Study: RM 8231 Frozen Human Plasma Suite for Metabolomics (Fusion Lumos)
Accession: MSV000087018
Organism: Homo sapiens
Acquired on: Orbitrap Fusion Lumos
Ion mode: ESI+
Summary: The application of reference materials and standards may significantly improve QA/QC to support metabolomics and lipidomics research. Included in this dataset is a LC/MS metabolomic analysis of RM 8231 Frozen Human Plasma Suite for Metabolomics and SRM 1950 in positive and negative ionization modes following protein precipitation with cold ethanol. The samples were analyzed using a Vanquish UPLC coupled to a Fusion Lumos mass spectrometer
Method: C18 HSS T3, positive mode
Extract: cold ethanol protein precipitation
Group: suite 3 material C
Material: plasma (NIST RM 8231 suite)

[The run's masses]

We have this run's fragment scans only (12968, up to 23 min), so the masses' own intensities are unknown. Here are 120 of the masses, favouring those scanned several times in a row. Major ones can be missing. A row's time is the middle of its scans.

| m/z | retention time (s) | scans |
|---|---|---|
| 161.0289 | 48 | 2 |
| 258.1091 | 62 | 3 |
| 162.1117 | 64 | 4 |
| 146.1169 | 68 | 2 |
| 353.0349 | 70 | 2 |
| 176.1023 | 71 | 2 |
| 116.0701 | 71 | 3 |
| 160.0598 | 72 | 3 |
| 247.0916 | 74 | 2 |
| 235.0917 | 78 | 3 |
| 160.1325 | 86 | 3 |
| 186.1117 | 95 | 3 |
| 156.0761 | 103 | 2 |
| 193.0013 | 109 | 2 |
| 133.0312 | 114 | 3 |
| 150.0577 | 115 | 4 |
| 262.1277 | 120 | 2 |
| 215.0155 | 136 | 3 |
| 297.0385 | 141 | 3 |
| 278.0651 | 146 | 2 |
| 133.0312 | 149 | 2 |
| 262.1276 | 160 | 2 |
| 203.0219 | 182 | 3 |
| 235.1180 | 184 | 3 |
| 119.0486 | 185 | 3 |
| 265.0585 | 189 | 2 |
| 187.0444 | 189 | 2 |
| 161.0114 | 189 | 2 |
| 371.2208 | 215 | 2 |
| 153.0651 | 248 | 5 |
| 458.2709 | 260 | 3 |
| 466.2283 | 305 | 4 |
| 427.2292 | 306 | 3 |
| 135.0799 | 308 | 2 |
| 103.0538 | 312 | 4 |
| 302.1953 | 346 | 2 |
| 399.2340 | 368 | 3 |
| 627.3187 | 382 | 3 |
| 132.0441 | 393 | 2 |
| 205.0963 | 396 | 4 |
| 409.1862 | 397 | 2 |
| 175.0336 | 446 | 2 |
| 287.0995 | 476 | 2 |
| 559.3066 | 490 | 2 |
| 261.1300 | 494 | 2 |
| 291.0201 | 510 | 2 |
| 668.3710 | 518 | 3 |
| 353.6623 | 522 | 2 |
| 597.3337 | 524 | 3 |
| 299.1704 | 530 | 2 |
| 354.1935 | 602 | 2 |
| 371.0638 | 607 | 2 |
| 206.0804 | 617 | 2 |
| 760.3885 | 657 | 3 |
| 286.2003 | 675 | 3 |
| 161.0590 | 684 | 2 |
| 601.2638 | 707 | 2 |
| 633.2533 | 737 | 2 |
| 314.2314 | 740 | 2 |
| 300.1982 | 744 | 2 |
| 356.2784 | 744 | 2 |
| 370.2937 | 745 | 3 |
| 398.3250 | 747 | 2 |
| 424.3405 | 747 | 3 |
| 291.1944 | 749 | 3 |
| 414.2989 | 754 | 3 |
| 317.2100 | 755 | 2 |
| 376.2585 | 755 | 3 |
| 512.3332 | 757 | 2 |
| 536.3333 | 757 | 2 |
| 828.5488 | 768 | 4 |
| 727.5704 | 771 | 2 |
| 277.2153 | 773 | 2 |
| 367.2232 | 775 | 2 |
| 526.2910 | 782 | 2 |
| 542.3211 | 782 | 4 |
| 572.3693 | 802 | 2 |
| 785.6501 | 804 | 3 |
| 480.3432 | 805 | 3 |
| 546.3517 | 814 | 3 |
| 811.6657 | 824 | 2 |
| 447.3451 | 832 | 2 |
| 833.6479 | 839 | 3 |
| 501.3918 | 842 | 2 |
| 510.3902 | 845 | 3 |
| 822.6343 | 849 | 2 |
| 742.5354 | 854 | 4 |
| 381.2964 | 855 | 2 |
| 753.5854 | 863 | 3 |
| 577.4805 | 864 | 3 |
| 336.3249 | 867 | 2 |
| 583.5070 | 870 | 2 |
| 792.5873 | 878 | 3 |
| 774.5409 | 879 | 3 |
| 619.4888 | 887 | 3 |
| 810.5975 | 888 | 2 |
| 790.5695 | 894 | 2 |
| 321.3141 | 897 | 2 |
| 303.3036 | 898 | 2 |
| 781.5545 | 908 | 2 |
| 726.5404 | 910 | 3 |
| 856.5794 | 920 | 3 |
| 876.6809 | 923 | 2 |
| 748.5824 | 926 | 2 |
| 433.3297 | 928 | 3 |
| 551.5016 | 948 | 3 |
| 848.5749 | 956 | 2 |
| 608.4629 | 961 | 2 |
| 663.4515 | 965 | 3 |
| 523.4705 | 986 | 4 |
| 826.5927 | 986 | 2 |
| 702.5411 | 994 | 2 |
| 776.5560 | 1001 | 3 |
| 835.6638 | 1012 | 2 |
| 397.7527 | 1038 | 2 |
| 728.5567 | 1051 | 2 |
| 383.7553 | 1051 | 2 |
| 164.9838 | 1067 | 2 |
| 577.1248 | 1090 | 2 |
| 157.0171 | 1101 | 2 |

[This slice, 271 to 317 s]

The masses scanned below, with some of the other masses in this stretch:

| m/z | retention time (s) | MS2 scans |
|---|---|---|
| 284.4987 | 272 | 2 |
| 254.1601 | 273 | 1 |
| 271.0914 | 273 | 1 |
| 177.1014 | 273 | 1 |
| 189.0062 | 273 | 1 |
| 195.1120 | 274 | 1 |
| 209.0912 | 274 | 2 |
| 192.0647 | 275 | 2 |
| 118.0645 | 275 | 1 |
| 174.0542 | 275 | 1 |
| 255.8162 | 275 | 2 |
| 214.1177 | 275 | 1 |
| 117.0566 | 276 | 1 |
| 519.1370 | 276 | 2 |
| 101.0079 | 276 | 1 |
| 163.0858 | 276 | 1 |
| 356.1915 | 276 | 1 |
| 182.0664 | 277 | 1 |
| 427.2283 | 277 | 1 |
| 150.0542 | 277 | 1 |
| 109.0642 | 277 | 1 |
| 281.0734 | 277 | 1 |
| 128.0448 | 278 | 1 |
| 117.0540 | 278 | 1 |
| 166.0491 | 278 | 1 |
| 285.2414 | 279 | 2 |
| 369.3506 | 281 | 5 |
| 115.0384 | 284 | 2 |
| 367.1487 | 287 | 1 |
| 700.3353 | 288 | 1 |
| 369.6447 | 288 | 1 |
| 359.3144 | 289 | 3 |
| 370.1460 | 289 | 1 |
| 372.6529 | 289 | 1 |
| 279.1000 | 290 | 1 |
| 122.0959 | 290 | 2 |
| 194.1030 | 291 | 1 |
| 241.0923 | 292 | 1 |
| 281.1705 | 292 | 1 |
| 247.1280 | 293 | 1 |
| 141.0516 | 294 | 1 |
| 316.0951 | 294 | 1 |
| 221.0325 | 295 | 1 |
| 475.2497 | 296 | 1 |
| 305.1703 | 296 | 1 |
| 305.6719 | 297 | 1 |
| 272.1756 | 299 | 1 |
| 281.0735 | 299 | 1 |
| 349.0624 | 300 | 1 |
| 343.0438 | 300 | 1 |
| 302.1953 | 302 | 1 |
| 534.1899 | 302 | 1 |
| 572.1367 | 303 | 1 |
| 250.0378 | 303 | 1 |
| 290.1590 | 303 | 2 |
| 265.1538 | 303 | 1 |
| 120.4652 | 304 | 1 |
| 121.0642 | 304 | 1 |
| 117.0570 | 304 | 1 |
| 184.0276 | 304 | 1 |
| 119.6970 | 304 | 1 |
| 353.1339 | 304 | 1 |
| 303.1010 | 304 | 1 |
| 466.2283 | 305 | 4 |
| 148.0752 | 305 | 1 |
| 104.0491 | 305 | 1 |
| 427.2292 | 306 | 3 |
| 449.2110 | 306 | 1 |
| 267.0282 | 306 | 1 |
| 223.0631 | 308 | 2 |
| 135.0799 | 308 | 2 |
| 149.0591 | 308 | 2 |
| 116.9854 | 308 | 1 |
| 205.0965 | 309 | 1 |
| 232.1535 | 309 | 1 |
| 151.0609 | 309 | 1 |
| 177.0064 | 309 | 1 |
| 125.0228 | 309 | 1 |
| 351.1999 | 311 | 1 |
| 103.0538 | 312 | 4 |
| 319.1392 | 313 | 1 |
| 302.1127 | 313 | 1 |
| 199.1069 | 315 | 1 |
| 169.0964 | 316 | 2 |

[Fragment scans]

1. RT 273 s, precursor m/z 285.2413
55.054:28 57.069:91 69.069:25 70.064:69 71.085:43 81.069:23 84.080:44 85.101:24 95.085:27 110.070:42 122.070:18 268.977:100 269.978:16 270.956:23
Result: Low-mass fragments fit 95.085 C7H11+, 85.101 C6H13+, 84.080 C5H10N+, 81.069 C6H9+, 71.085 C5H11+, 70.064 C4H8N+, 69.069 C5H9+, 57.069 C4H9+, 55.054 C4H7+. No confident formula. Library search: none.

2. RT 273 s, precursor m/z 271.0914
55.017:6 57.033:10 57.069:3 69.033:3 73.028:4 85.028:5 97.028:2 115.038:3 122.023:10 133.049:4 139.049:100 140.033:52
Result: C11H15N2O6+; most likely C11H14N2O6 as [M+H]+. No structure assigned. Confidence 0.86.
Chance of each structure for C11H14N2O6 [M+H]+: 1 Beta-ribofuranosylpyridin-4-one 3-carboxamide, NC(=O)c1cn(C2OC(CO)C(O)C2O)ccc1=O, p=0.09; NC(=O)c1cccn(C2OC(CO)C(O)C2O)c1=O, p=0.06; none of these, p=0.85
Annotated peaks: m/z 140.033 C6H6NO3+; m/z 139.049 C6H7N2O2+; m/z 133.049 C5H9O4+; m/z 122.023 C6H4NO2+; m/z 85.028 C4H5O2+; m/z 73.028 C3H5O2+; m/z 57.033 C3H5O+; m/z 55.017 C3H3O+

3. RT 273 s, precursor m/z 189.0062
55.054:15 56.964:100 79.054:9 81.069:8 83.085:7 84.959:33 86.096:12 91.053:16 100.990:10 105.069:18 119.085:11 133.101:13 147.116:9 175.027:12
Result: Probably not a sample metabolite as such: calcium adduct ion, CaC5H9O5+. A better scan would help confirm this. Confidence 0.95.

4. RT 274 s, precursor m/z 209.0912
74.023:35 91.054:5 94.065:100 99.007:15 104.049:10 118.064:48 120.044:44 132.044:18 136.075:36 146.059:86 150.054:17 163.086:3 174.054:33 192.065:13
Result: Kynurenine, C10H12N2O3, [M+H]+, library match (level 2). SMILES Nc1ccccc1C(=O)CC(N)C(=O)O. Class: Organic oxygen compounds / Organooxygen compounds.
Annotated peaks: m/z 192.065 C10H10NO3+ (NH3 lost); m/z 174.054 C10H8NO2+ (H2O + NH3 lost); m/z 150.054 C8H8NO2+ (C2H5NO lost); m/z 146.059 C9H8NO+ (CH5NO2 lost); m/z 136.075 C8H10NO+ (C2H3NO2 lost); m/z 132.044 C8H6NO+ (C2H7NO2 lost); m/z 120.044 C7H6NO+ (C3H7NO2 lost); m/z 118.064 C8H8N+ (C2H5NO3 lost); m/z 104.049 C7H6N+; m/z 99.007 C4H3O3+; m/z 94.065 C6H8N+; m/z 74.023 C2H4NO2+

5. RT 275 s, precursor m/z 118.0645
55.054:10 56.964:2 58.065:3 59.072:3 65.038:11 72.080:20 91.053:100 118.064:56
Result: The ion is C8H8N+. Confidence 1.00. Likely class: Indoles and derivatives.
Annotated peaks: m/z 118.064 C8H8N+ precursor; m/z 91.053 C7H7+ (HCN lost); m/z 65.038 C5H5+ (C3H3N lost)

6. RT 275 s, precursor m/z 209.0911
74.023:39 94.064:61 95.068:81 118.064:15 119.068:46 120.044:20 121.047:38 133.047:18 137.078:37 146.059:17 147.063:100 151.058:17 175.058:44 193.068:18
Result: The ion is C10H13N2O3+. Much of the strong signal is not assigned to this ion.

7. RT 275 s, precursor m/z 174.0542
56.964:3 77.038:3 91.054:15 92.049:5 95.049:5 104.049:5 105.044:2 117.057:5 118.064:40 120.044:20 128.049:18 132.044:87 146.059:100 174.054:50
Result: The ion is C10H8NO2+. May be an in-source fragment. Confidence 1.00.
Annotated peaks: m/z 174.054 C10H8NO2+ precursor; m/z 146.059 C9H8NO+ (CO lost); m/z 132.044 C8H6NO+ (C2H2O lost); m/z 128.049 C9H6N+ (CH2O2 lost); m/z 120.044 C7H6NO+ (C3H2O lost); m/z 118.064 C8H8N+ (C2O2 lost); m/z 104.049 C7H6N+ (C3H2O2 lost); m/z 92.049 C6H6N+ (C4H2O2 lost); m/z 91.054 C7H7+ (C3HNO2 lost)

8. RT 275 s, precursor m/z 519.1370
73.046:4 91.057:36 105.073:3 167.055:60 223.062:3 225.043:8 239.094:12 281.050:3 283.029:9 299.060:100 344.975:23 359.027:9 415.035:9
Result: Likely siloxane background ion. Confidence 0.95.

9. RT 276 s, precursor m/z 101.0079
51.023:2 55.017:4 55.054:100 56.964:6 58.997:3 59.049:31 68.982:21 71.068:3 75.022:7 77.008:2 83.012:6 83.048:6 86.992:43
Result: Probably not a sample metabolite as such: magnesium adduct ion, MgC2H5O3+. A better scan would help confirm this. Confidence 0.95.

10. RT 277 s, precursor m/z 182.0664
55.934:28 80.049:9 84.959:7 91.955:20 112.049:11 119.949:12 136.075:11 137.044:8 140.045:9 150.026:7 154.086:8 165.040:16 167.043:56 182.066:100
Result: C6H8N5O2+; most likely C6H7N5O2 as [M+H]+. No structure assigned. Confidence 0.97.
Chance of each structure for C6H7N5O2 [M+H]+: 2-imino-7-methyl-3H-purine-6,8-diol, Cn1c(=O)[nH]c2[nH]c(N)nc(=O)c21, p=0.10; none of these, p=0.90
Annotated peaks: m/z 182.066 C6H8N5O2+ precursor; m/z 167.043 C5H5N5O2+•; m/z 165.040 C6H5N4O2+ (NH3 lost); m/z 140.045 C5H6N3O2+ (CH2N2 lost); m/z 137.044 C5H5N4O+ (CH3NO lost); m/z 112.049 C4H6N3O+ (C2H2N2O lost)

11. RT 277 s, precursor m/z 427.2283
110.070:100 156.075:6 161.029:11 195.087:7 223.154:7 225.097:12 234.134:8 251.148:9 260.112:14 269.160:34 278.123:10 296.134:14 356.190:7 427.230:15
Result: C18H31N6O6+; most likely C18H30N6O6 as [M+H]+. No structure assigned. Confidence 0.98. Likely class: Polypeptides.
Annotated peaks: m/z 427.230 C18H31N6O6+ precursor; m/z 356.190 C15H26N5O5+ (C3H5NO lost); m/z 296.134 C12H18N5O4+; m/z 278.123 C12H16N5O3+; m/z 269.160 C12H21N4O3+; m/z 225.097 C9H13N4O3+; m/z 223.154 C11H19N4O+; m/z 195.087 C8H11N4O2+; m/z 156.075 C6H10N3O2+; m/z 110.070 C5H8N3+

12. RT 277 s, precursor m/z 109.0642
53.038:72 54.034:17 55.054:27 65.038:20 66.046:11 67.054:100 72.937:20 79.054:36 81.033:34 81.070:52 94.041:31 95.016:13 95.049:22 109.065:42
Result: C7H9O+; most likely C7H8O as [M+H]+. No structure assigned. Confidence 0.85.
Annotated peaks: m/z 109.065 C7H9O+ precursor; m/z 95.049 C6H7O+ (CH2 lost); m/z 94.041 C6H6O+•; m/z 81.070 C6H9+ (CO lost); m/z 81.033 C5H5O+ (C2H4 lost); m/z 79.054 C6H7+ (CH2O lost); m/z 67.054 C5H7+ (C2H2O lost); m/z 65.038 C5H5+ (C2H4O lost); m/z 55.054 C4H7+ (C3H2O lost); m/z 53.038 C4H5+ (C3H4O lost)

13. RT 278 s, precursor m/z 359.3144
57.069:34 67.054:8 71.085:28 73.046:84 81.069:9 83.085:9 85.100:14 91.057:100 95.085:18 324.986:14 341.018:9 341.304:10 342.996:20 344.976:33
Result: The ion is C21H43O4+. Much of the strong signal is not assigned to this ion.

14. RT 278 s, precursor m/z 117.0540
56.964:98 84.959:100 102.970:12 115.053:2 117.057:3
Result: Ion formula probably C5H9O3+. The call may need more than this one scan. Much of the strong signal is not assigned to this ion.

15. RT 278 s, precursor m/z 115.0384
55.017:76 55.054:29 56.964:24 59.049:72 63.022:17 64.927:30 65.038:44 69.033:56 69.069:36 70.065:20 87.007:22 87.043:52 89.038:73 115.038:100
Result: Neutral losses: CO to 87.043, C2H4 to 87.007, CH2O2 to 69.033, C2H4O2 to 55.017. Low-mass fragments fit 87.043 C4H7O2+, 87.007 C3H3O3+, 69.033 C4H5O+, 65.038 C5H5+, 63.022 C5H3+, 59.049 C3H7O+, 55.054 C4H7+, 55.017 C3H3O+. No confident formula. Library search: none.

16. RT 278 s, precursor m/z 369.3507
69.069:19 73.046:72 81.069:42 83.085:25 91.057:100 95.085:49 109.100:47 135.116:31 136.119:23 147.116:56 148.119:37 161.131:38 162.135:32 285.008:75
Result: The ion is C27H45+. Confidence 0.98. Likely class: Steroids and steroid derivatives. A better scan would help confirm this.
Chance of each structure: Cholestan-3-One, CC(C)CCCC(C)C1CCC2C3CCC4CC(=O)CCC4(C)C3CCC12C as [M+H-H2O]+, p=0.16; 5-beta-cholestan-3-beta,6-beta-diol, CC(C)CCCC(C)C1CCC2C3CC(O)C4CC(O)CCC4(C)C3CCC12C as [M+H-2H2O]+, p=0.06; 5beta-cholestane-3alpha,7alpha-diol, CC(C)CCCC(C)C1CCC2C3C(O)CC4CC(O)CCC4(C)C3CCC12C as [M+H-2H2O]+, p=0.06; 5alpha-Hydroxycholesterol, CC(C)CCCC(C)C1CCC2C3CCC4(O)CC(O)CCC4(C)C3CCC12C as [M+H-2H2O]+, p=0.05; CC(C)CCCC(C)C1CCC2C3CCC4CC(O)CC(O)C4(C)C3CCC12C as [M+H-2H2O]+, p=0.05; none of these, p=0.62
Annotated peaks: m/z 161.131 C12H17+; m/z 147.116 C11H15+; m/z 135.116 C10H15+; m/z 109.100 C8H13+; m/z 95.085 C7H11+; m/z 83.085 C6H11+; m/z 81.069 C6H9+; m/z 69.069 C5H9+

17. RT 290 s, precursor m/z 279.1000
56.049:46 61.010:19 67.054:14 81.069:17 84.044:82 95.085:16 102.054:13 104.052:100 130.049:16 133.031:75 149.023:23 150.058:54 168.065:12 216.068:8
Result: Level 3: C10H18N2O5S | [M+H]+ | gamma-Glutamylmethionine or isomer | O=C(O)C(N)CCC(O)=NC(CCSC)C(=O)O. Compound class: Organic acids and derivatives > Carboxylic acids and derivatives.
Annotated peaks: m/z 168.065 C8H10NO3+; m/z 150.058 C5H12NO2S+; m/z 149.023 C8H5O3+; m/z 133.031 C5H9O2S+; m/z 130.049 C5H8NO3+; m/z 104.052 C4H10NS+; m/z 102.054 C4H8NO2+; m/z 84.044 C4H6NO+; m/z 61.010 C2H5S+; m/z 56.049 C3H6N+

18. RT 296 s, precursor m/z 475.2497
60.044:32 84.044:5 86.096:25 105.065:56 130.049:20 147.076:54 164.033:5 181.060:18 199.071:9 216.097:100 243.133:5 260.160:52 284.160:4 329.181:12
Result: C19H35N6O8+; most likely C19H34N6O8 as [M+H]+. No structure assigned. Confidence 0.99. Likely class: Polypeptides.
Chance of each structure for C19H34N6O8 [M+H]+: CC(C)CC(NC(=O)C(CCC(N)=O)NC(=O)C(N)CO)C(=O)NC(CCC(N)=O)C(=O)O (in silico), p=0.15; CCC(C)C(NC(=O)C(CCC(N)=O)NC(=O)C(N)CO)C(=O)NC(CCC(N)=O)C(=O)O (in silico), p=0.06; none of these, p=0.79
Annotated peaks: m/z 243.133 C12H15N6+; m/z 216.097 C8H14N3O4+; m/z 199.071 C9H7N6+; m/z 181.060 C8H9N2O3+; m/z 164.033 C8H6NO3+; m/z 147.076 C5H11N2O3+; m/z 130.049 C5H8NO3+; m/z 105.065 C3H9N2O2+; m/z 86.096 C5H12N+; m/z 84.044 C4H6NO+; m/z 60.044 C2H6NO+

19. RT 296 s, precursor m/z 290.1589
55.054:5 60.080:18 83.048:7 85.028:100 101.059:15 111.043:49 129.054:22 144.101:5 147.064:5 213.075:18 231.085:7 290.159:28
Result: Lipid CAR 6:1;O2 (C13H23NO6, [M+H]+), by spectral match. Compound class: acylcarnitine.
Annotated peaks: m/z 290.159 C13H24NO6+ precursor; m/z 231.085 C10H15O6+ (C3H9N lost); m/z 213.075 C10H13O5+; m/z 144.101 C7H14NO2+; m/z 129.054 C6H9O3+; m/z 111.043 C6H7O2+; m/z 101.059 C5H9O2+; m/z 85.028 C4H5O2+; m/z 83.048 C5H7O+; m/z 60.080 C3H10N+; m/z 55.054 C4H7+

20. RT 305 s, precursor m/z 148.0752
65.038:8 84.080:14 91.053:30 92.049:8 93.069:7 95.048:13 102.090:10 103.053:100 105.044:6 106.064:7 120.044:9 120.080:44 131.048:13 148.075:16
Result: The ion is C9H10NO+. Confidence 1.00.
Annotated peaks: m/z 148.075 C9H10NO+ precursor; m/z 131.048 C9H7O+ (NH3 lost); m/z 120.080 C8H10N+ (CO lost); m/z 120.044 C7H6NO+ (C2H4 lost); m/z 106.064 C7H8N+ (C2H2O lost); m/z 103.053 C8H7+ (CH3NO lost); m/z 95.048 C6H7O+ (C3H3N lost); m/z 93.069 C7H9+ (C2HNO lost); m/z 92.049 C6H6N+ (C3H4O lost); m/z 91.053 C7H7+ (C2H3NO lost); m/z 65.038 C5H5+ (C4H5NO lost)

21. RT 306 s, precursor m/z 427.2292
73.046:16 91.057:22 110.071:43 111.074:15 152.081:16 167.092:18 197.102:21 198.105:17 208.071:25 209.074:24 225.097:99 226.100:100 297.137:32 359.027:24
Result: C18H31N6O6+; most likely C18H30N6O6 as [M+H]+. No structure assigned. Confidence 0.93. Likely class: Polypeptides. A better scan would help confirm this.
Chance of each structure for C18H30N6O6 [M+H]+: CC(C)CC(NC(=O)C(C)NC(=O)C(Cc1cnc[nH]1)NC(=O)C(N)CO)C(=O)O (in silico), p=0.08; CCC(C)C(NC(=O)C(C)NC(=O)C(Cc1cnc[nH]1)NC(=O)C(N)CO)C(=O)O (in silico), p=0.03; none of these, p=0.89
Annotated peaks: m/z 225.097 C9H13N4O3+; m/z 208.071 C9H10N3O3+; m/z 197.102 C8H13N4O2+; m/z 167.092 C7H11N4O+; m/z 152.081 C7H10N3O+; m/z 110.071 C5H8N3+

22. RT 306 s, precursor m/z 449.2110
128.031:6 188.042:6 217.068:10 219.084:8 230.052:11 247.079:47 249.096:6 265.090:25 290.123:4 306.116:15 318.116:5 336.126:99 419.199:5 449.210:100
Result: Elutes with scan 21, and the two masses fit one molecule, C18H30N6O6, as [M+H]+ there and [M+Na]+ here. So this ion is probably C18H30N6NaO6+.
Annotated peaks: m/z 449.210 C18H30N6NaO6+ precursor; m/z 419.199 C17H28N6NaO5+ (CH2O lost); m/z 336.126 C12H19N5NaO5+; m/z 318.116 C12H17N5NaO4+; m/z 306.116 C13H19N2NaO5+•; m/z 290.123 C13H16N5O3+; m/z 265.090 C9H14N4NaO4+; m/z 249.096 C11H13N4O3+; m/z 247.079 C9H12N4NaO3+; m/z 230.052 C9H9N3NaO3+; m/z 188.042 C7H7N3NaO2+; m/z 128.031 C3H7NNaO3+

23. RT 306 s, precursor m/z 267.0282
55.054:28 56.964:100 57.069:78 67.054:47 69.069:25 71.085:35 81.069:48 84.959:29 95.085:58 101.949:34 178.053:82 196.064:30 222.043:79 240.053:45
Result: Probably not a sample metabolite as such: calcium adduct ion, CaC9H11N2O5+. Confidence 0.52.

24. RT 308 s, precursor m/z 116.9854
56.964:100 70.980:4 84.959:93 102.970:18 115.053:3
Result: Likely inorganic or metal-containing ion. Confidence 0.80.

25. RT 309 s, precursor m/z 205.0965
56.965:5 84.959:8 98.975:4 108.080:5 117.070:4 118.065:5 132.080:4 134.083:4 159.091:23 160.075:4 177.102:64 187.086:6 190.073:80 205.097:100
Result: C11H13N2O2+; most likely C11H12N2O2 as [M+H]+. No structure assigned. Confidence 0.94.
Annotated peaks: m/z 205.097 C11H13N2O2+ precursor; m/z 190.073 C10H10N2O2+•; m/z 187.086 C11H11N2O+ (H2O lost); m/z 177.102 C10H13N2O+ (CO lost); m/z 160.075 C10H10NO+ (CH3NO lost); m/z 159.091 C10H11N2+ (CH2O2 lost); m/z 132.080 C9H10N+ (C2H3NO2 lost); m/z 118.065 C8H8N+ (C3H5NO2 lost); m/z 117.070 C9H9+ (C2H4N2O2 lost); m/z 108.080 C7H10N+ (C4H3NO2 lost)

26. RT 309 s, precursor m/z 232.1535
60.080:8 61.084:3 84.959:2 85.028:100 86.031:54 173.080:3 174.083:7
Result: Lipid CAR 4:0 (C11H21NO4, [M+H]+), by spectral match. The spectrum gives chain length, not branching or attachment site. (acylcarnitine).
Annotated peaks: m/z 173.080 C8H13O4+ (C3H9N lost); m/z 85.028 C4H5O2+; m/z 60.080 C3H10N+

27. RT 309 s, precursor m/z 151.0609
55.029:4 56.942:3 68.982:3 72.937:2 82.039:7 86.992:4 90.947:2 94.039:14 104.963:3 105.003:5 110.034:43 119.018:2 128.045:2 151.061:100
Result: The ion is C6H7N4O+. Confidence 1.00.
Annotated peaks: m/z 151.061 C6H7N4O+ precursor; m/z 110.034 C4H4N3O+ (C2H3N lost); m/z 94.039 C4H4N3+ (C2H3NO lost); m/z 82.039 C3H4N3+ (C3H3NO lost); m/z 55.029 C2H3N2+ (C4H4N2O lost)

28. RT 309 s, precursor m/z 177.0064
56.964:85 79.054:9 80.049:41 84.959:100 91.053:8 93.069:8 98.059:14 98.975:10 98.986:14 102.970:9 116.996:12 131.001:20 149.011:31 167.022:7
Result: Probably not a sample metabolite as such: calcium adduct ion, CaC4H9O5+. Confidence 0.90.

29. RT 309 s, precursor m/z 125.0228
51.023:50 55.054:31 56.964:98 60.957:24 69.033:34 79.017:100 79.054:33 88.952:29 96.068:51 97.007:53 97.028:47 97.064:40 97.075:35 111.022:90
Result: The ion is C6H5O3+. Much of the strong signal is not assigned to this ion.

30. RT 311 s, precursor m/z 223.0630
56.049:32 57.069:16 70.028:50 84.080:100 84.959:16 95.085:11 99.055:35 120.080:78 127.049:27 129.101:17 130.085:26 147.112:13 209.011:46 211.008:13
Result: Low-mass fragments fit 120.080 C8H10N+, 95.085 C7H11+, 84.080 C5H10N+, 70.028 C3H4NO+, 57.069 C4H9+, 56.049 C3H6N+. No confident formula. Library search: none.

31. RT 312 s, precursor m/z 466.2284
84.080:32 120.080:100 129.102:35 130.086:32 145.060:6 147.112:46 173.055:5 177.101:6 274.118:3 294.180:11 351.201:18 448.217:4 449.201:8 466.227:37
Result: C21H32N5O7+; most likely C21H31N5O7 as [M+H]+. No structure assigned. Confidence 1.00.
Chance of each structure for C21H31N5O7 [M+H]+: NCCCCC(NC(=O)C(Cc1ccccc1)NC(=O)CNC(=O)C(N)CC(=O)O)C(=O)O (in silico), p=0.22; none of these, p=0.78
Annotated peaks: m/z 466.227 C21H32N5O7+ precursor; m/z 449.201 C21H29N4O7+ (NH3 lost); m/z 448.217 C21H30N5O6+ (H2O lost); m/z 351.201 C19H29NO5+•; m/z 177.101 C10H13N2O+; m/z 173.055 C6H9N2O4+; m/z 147.112 C6H15N2O2+; m/z 145.060 C5H9N2O3+; m/z 130.086 C6H12NO2+; m/z 129.102 C6H13N2O+; m/z 120.080 C8H10N+; m/z 84.080 C5H10N+

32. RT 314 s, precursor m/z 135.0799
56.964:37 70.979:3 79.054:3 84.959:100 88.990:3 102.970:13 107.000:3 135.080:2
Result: The ion is C9H11O+. A better scan would help confirm this. Much of the strong signal is not assigned to this ion.

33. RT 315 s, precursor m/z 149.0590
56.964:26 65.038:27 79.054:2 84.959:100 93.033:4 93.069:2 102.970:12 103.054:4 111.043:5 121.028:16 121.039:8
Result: Ion formula probably C9H9O2+. Much of the strong signal is not assigned to this ion.

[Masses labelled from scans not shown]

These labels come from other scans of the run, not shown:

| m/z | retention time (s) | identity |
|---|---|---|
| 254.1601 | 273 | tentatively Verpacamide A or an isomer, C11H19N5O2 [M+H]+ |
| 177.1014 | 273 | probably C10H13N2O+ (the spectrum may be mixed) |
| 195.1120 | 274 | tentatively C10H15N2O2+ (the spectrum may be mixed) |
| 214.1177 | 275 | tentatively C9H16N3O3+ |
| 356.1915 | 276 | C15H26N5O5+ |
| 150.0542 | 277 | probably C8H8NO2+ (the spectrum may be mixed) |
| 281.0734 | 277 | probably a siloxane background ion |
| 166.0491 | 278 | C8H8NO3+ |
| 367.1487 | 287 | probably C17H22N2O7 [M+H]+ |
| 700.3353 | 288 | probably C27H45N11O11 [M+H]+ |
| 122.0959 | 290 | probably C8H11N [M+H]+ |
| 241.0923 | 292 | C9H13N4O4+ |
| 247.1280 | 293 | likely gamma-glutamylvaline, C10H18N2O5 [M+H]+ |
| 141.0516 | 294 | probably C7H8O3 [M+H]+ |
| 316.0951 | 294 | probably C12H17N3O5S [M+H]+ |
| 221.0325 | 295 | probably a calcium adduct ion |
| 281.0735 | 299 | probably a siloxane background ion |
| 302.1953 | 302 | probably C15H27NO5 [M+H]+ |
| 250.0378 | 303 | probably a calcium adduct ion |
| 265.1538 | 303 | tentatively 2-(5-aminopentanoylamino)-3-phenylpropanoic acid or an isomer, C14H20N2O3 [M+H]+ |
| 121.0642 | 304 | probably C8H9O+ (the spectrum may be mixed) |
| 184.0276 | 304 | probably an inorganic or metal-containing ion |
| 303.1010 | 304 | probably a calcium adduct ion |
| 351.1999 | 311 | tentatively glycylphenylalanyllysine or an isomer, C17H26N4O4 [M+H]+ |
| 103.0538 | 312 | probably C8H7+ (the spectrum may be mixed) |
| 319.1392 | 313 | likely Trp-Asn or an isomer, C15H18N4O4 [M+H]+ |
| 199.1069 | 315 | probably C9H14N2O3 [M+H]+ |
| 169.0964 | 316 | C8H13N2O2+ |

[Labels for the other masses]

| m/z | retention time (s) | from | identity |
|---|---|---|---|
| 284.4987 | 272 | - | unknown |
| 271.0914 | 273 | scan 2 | probably C11H14N2O6 [M+H]+ |
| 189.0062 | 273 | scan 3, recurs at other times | probably a calcium adduct ion (perhaps background, or a peak's tail) |
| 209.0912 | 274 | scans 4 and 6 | putatively Kynurenine, C10H12N2O3 [M+H]+ |
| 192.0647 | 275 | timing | probably [M+H-NH3]+ of the molecule that gives 209.0912 (putatively Kynurenine) |
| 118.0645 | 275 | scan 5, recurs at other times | C8H8N+ (perhaps background, or a peak's tail) |
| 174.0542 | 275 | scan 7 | C10H8NO2+ |
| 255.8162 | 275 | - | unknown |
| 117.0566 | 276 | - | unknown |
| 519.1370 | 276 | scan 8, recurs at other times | probably a siloxane background ion (perhaps background, or a peak's tail) |
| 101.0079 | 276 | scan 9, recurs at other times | probably a magnesium adduct ion (perhaps background, or a peak's tail) |
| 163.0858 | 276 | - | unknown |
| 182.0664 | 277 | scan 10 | probably C6H7N5O2 [M+H]+ |
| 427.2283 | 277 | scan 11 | probably C18H30N6O6 [M+H]+ |
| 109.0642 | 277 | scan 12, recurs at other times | probably C7H8O [M+H]+ (perhaps background, or a peak's tail) |
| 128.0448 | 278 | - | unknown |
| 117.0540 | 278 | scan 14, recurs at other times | tentatively C5H9O3+ (the spectrum may be mixed) (perhaps background, or a peak's tail) |
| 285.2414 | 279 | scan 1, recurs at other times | unknown (perhaps background, or a peak's tail) |
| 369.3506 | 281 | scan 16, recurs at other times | probably C27H45+ (perhaps background, or a peak's tail) |
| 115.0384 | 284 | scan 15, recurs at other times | unknown (perhaps background, or a peak's tail) |
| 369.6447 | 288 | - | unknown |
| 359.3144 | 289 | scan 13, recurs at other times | probably C21H43O4+ (the spectrum may be mixed) (perhaps background, or a peak's tail) |
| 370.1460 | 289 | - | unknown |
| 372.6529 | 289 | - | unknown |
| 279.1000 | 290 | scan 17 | tentatively gamma-Glutamylmethionine or an isomer, C10H18N2O5S [M+H]+ |
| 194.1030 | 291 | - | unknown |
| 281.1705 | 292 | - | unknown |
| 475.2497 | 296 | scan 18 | probably C19H34N6O8 [M+H]+ |
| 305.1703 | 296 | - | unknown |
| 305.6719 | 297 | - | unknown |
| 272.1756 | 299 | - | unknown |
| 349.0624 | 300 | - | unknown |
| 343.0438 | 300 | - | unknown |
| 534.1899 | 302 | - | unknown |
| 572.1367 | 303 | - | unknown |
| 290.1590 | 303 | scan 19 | putatively CAR 6:1;O2, C13H23NO6 [M+H]+ |
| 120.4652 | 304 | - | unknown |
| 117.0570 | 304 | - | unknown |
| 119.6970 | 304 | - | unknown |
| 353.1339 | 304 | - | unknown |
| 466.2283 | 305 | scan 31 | probably C21H31N5O7 [M+H]+ |
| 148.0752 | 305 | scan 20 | C9H10NO+ |
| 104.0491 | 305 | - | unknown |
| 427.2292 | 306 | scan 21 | probably C18H30N6O6 [M+H]+ |
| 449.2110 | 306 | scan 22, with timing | probably [M+Na]+ of the molecule that gives 427.2292 (C18H30N6O6) |
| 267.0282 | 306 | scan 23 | probably a calcium adduct ion |
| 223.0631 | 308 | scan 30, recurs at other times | unknown (perhaps background, or a peak's tail) |
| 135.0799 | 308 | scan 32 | probably C9H11O+ (the spectrum may be mixed) |
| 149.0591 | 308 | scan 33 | tentatively C9H9O2+ (the spectrum may be mixed) |
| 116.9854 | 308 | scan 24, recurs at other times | probably an inorganic or metal-containing ion (perhaps background, or a peak's tail) |
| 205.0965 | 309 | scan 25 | probably C11H12N2O2 [M+H]+ |
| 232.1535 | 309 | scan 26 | putatively CAR 4:0, C11H21NO4 [M+H]+ |
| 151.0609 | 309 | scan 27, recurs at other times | C6H7N4O+ (perhaps background, or a peak's tail) |
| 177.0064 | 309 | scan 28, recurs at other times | probably a calcium adduct ion (perhaps background, or a peak's tail) |
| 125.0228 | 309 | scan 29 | probably C6H5O3+ (the spectrum may be mixed) |
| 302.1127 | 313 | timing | probably [M+H-NH3]+ of the molecule that gives 319.1392 (likely Trp-Asn or an isomer) |

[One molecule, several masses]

- At 274 s, 2 masses probably come from one molecule, putatively Kynurenine (C10H12N2O3): 209.0912 [M+H]+ and 192.0647 [M+H-NH3]+.
- At 306 s, 2 masses probably come from one molecule, C18H30N6O6: 427.2292 [M+H]+ and 449.2110 [M+Na]+.
- At 313 s, 2 masses probably come from one molecule, likely Trp-Asn or an isomer (C15H18N4O4): 319.1392 [M+H]+ and 302.1127 [M+H-NH3]+.